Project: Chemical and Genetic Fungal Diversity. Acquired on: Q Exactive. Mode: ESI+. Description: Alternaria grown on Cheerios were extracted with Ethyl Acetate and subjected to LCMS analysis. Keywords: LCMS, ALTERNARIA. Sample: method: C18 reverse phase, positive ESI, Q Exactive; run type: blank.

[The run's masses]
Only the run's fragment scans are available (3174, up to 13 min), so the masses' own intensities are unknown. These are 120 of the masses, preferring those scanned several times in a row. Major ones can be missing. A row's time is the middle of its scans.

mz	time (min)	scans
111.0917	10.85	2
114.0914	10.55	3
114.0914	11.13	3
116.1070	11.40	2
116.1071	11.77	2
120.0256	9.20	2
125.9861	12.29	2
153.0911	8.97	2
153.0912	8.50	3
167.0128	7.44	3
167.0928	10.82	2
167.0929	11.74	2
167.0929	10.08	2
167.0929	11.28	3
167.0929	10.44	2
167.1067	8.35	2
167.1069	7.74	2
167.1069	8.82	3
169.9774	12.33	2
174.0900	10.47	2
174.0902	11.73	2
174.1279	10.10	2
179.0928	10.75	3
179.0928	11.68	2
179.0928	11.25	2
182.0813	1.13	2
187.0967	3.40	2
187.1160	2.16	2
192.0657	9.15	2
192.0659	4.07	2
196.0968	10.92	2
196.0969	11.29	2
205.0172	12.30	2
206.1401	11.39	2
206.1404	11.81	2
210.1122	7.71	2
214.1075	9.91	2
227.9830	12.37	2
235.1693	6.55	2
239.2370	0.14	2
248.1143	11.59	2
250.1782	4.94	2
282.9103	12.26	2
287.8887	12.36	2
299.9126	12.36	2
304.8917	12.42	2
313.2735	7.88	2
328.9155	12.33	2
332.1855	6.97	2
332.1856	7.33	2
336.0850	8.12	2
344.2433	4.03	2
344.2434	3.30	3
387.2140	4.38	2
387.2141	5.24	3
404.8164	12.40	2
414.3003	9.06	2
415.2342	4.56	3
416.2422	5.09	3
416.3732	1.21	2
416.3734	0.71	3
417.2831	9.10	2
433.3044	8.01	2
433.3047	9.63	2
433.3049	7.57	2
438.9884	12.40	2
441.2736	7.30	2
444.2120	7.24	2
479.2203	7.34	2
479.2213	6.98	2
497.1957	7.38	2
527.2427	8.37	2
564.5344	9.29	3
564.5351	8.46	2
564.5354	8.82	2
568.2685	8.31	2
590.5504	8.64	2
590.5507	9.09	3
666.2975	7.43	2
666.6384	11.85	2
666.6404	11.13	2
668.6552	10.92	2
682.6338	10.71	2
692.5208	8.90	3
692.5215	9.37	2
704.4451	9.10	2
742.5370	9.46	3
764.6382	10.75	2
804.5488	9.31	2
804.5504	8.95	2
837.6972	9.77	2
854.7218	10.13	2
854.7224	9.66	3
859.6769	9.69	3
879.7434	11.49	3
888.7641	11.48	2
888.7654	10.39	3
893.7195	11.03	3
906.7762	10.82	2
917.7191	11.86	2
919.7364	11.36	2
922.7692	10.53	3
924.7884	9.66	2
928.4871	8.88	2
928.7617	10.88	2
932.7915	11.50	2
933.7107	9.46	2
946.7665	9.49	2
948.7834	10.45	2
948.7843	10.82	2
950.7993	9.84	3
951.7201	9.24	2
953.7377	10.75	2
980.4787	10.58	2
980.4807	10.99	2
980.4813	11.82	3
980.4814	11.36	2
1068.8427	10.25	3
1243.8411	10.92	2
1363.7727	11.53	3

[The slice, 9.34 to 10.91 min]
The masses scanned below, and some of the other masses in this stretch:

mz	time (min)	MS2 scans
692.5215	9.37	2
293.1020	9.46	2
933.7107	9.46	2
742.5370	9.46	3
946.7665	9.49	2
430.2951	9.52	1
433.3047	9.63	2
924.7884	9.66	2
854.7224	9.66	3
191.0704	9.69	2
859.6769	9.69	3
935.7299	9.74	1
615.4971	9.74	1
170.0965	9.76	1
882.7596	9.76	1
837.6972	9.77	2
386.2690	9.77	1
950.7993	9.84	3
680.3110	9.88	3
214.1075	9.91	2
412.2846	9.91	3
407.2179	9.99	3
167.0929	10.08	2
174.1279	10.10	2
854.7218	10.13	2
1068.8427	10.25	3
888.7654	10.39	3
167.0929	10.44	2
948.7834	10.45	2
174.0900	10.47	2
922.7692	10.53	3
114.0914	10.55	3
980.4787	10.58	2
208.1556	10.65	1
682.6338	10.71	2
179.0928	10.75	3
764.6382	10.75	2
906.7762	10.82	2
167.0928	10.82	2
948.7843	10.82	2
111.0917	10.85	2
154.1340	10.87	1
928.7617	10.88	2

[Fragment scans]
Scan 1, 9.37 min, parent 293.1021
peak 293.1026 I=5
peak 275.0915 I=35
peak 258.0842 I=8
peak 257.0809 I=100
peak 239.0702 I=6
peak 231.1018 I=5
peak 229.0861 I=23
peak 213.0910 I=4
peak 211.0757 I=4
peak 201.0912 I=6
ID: [M+H]+, C15H16O6, COc1cc(O)c2c(c1)C1=CC(O)C(O)CC1(C)OC2=O, Altenuene [level 2]. Class: Organoheterocyclic compounds > Benzopyrans.
Peak assignments:
  201.0912: C13H13O2+ (C2H4O4 lost)
  211.0757: C14H11O2+
  213.0910: C14H13O2+ (CH4O4 lost)
  229.0861: C14H13O3+ (CH2O2 + H2O lost)
  231.1018: C14H15O3+ (CH2O3 lost)
  239.0702: C15H11O3+ (3 H2O lost)
  257.0809: C15H13O4+ (2 H2O lost)
  275.0915: C15H15O5+ (H2O lost)
  293.1026: C15H17O6+ precursor

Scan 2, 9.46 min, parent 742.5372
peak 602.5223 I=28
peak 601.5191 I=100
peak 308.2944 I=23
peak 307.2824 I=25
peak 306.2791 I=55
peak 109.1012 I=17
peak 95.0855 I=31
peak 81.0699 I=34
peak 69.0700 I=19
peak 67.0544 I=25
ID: Fragments are those of a phosphatidylethanolamine. Mass fits PE 36:3, C41H76NO8P, as [M+H]+. Sum composition; the individual chains are not resolved.
Peak assignments:
  67.0544: C5H7+
  69.0700: C5H9+
  81.0699: C6H9+
  95.0855: C7H11+
  109.1012: C8H13+
  306.2791: C20H36NO+
  308.2944: C20H38NO+
  601.5191: C39H69O4+ (C2H8NO4P lost)

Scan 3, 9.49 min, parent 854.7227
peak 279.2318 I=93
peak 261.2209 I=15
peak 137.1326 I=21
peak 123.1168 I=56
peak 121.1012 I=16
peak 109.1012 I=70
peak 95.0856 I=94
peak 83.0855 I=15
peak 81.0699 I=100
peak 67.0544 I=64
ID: Formula only (level 4): C54H92O6, [M+NH4]+.
Peak assignments:
  67.0544: C5H7+
  81.0699: C6H9+
  83.0855: C6H11+
  95.0856: C7H11+
  109.1012: C8H13+
  121.1012: C9H13+
  123.1168: C9H15+
  137.1326: C10H17+
  261.2209: C18H29O+
  279.2318: C18H31O2+

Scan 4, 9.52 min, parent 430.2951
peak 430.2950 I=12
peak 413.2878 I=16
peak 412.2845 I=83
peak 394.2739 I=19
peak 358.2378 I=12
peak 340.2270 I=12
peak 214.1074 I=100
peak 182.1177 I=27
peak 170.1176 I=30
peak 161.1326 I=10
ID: [M+H]+ of C26H39NO4; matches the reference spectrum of CCC(C)c1c(O)c(C(=O)C2C3C(C)CC(C)CC3C=CC2C2(C)OC2C)c(O)n1C. Isomers are not excluded.
Peak assignments:
  161.1326: C12H17+
  170.1176: C9H16NO2+ from *c1c(O)c(C(C)CC)n(C)c1O
  182.1177: C10H16NO2+
  214.1074: C10H16NO4+
  340.2270: C22H30NO2+ (C4H10O2 lost)
  358.2378: C22H32NO3+ from *C1C=CC2CC(C)CC(C)C2C1C(=O)c1c(O)c(C(C)CC)n(C)c1O
  394.2739: C26H36NO2+ (2 H2O lost)
  412.2845: C26H38NO3+ (H2O lost)
  430.2950: C26H40NO4+ precursor

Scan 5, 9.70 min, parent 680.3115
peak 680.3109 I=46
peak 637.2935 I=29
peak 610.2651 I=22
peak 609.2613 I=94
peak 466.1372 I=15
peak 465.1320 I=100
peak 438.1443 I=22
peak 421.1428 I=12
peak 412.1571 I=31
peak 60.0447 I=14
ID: Small ions: 60.0447 C2H6NO+.

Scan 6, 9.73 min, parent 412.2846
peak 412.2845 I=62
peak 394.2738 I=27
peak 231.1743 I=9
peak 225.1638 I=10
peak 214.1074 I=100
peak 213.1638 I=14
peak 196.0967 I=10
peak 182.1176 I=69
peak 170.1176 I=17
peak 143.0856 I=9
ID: Composition C26H38NO3+; not identified further. (p = 0.99). Likely class: Prenol lipids.
Peak assignments:
  143.0856: C11H11+
  170.1176: C9H16NO2+
  182.1176: C10H16NO2+
  196.0967: C10H14NO3+
  213.1638: C16H21+ (C10H17NO3 lost)
  225.1638: C17H21+ (C9H17NO3 lost)
  231.1743: C16H23O+ (C10H15NO2 lost)
  394.2738: C26H36NO2+ (H2O lost)
  412.2845: C26H38NO3+ precursor

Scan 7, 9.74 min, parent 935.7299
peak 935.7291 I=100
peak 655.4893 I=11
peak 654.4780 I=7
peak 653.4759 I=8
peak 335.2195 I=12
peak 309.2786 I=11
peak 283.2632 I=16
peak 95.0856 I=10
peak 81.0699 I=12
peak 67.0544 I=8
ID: Tentative composition C57H100NaO8+. This ion alone may not settle the call. (p = 0.66).
Peak assignments:
  67.0544: C5H7+
  81.0699: C6H9+
  95.0856: C7H11+
  283.2632: C18H35O2+
  309.2786: C20H37O2+
  335.2195: C18H32NaO4+
  655.4893: C39H68NaO6+
  935.7291: C57H100NaO8+ precursor

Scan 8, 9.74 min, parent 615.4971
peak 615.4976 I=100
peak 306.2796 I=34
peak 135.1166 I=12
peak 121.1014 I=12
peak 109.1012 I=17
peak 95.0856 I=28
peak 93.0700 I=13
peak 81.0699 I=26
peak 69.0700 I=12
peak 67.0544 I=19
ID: Tentative composition C39H67O5+. A better scan would help confirm this. (p = 0.87).
Peak assignments:
  67.0544: C5H7+
  69.0700: C5H9+
  81.0699: C6H9+
  93.0700: C7H9+
  95.0856: C7H11+
  109.1012: C8H13+
  121.1014: C9H13+
  135.1166: C10H15+
  615.4976: C39H67O5+ precursor

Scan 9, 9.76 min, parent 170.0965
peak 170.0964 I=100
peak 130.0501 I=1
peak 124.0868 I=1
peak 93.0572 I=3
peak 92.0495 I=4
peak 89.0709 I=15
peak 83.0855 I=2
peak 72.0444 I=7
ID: Composition C12H12N+; not identified further.

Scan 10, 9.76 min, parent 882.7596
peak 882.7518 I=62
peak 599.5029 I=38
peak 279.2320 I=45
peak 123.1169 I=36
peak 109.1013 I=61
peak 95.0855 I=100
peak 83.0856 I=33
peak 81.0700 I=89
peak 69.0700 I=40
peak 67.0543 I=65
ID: C56H100NO6+; most likely C56H96O6 as [M+NH4]+. No structure assigned. (p = 0.84).
Peak assignments:
  67.0543: C5H7+
  69.0700: C5H9+
  81.0700: C6H9+
  83.0856: C6H11+
  95.0855: C7H11+
  109.1013: C8H13+
  123.1169: C9H15+
  279.2320: C18H31O2+
  599.5029: C39H67O4+
  882.7518: C56H100NO6+ precursor

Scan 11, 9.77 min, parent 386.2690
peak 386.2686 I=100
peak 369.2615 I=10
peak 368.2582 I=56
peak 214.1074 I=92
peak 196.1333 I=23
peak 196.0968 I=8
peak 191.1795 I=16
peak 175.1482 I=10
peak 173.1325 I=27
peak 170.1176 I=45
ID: C24H36NO3+; most likely C24H35NO3 as [M+H]+. No structure assigned. (p = 0.92).
Peak assignments:
  170.1176: C9H16NO2+
  173.1325: C13H17+
  175.1482: C13H19+
  191.1795: C14H23+ (C10H13NO3 lost)
  196.0968: C10H14NO3+ (C14H22 lost)
  196.1333: C11H18NO2+ (C13H18O lost)
  368.2582: C24H34NO2+ (H2O lost)
  386.2686: C24H36NO3+ precursor

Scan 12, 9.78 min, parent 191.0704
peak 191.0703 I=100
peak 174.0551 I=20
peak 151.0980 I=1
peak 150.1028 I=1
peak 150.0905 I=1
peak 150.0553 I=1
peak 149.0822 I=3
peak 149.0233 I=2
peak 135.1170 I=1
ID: Composition C11H11O3+; not identified further. A better scan would help confirm this.

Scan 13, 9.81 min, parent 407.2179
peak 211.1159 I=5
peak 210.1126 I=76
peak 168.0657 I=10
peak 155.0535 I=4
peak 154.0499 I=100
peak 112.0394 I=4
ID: Tentative composition C24H32NaO4+. This ion alone may not settle the call. Much of the strong signal is not assigned to this ion.

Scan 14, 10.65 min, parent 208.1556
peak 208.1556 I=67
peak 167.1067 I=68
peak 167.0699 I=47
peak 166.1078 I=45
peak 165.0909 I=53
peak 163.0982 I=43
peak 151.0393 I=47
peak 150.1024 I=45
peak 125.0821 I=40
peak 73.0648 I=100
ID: Composition C10H18N5+; not identified further. This ion alone may not settle the call. (p = 0.97).
Peak assignments:
  125.0821: C5H9N4+ (C5H9N lost)
  150.1024: C8H12N3+ (C2H6N2 lost)
  163.0982: C8H11N4+ (C2H7N lost)
  166.1078: C7H12N5+ (C3H6 lost)
  208.1556: C10H18N5+ precursor

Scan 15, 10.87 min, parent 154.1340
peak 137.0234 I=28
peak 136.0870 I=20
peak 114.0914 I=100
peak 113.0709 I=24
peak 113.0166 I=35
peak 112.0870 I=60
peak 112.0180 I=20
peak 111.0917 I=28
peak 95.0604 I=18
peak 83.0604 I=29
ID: C8H16N3+; most likely C8H15N3 as [M+H]+. No structure assigned.

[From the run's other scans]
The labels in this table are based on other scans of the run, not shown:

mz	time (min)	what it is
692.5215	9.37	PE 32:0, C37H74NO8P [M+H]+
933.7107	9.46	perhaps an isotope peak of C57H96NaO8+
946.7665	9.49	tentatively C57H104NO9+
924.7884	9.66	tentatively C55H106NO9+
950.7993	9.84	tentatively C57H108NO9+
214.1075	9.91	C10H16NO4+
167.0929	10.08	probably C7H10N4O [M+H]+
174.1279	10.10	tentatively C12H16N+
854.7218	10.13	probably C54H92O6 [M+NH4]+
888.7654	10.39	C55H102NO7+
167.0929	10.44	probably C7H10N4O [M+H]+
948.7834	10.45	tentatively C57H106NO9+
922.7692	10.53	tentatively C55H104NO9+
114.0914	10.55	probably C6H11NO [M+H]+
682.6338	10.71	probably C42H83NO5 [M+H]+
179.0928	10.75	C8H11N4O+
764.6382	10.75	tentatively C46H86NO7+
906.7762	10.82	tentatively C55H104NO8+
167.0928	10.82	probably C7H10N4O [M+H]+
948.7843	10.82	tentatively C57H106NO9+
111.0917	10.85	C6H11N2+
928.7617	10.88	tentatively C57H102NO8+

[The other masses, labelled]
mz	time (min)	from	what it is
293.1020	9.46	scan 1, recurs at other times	putatively Altenuene, C15H16O6 [M+H]+ (perhaps background, or a peak's tail)
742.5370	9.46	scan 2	PE 36:3, C41H76NO8P [M+H]+
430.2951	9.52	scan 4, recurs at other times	putatively CCC(C)c1c(O)c(C(=O)C2C3C(C)CC(C)CC3C=CC2C2(C)OC2C)c(O)n1C, C26H39NO4 [M+H]+ (perhaps background, or a peak's tail)
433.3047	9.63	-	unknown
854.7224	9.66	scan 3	probably C54H92O6 [M+NH4]+
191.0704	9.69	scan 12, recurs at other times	probably C11H11O3+ (perhaps background, or a peak's tail)
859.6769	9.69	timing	probably [M+Na]+ of the molecule that gives 854.7224 (C54H92O6)
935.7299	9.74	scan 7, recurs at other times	tentatively C57H100NaO8+ (perhaps background, or a peak's tail)
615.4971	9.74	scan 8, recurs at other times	tentatively C39H67O5+ (perhaps background, or a peak's tail)
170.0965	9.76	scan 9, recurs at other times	probably C12H12N+ (perhaps background, or a peak's tail)
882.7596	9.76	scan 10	probably C56H96O6 [M+NH4]+
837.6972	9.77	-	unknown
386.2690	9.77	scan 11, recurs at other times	probably C24H35NO3 [M+H]+ (perhaps background, or a peak's tail)
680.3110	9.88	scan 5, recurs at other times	unknown (perhaps background, or a peak's tail)
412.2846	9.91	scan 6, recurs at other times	C26H38NO3+ (perhaps background, or a peak's tail)
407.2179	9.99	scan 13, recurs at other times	tentatively C24H32NaO4+ (the spectrum may be mixed) (perhaps background, or a peak's tail)
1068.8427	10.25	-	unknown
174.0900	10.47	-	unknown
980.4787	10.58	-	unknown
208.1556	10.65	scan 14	probably C10H18N5+
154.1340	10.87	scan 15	probably C8H15N3 [M+H]+

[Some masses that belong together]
- At 9.66 min, 2 masses probably come from one molecule, C54H92O6: 854.7224 [M+NH4]+ and 859.6769 [M+Na]+.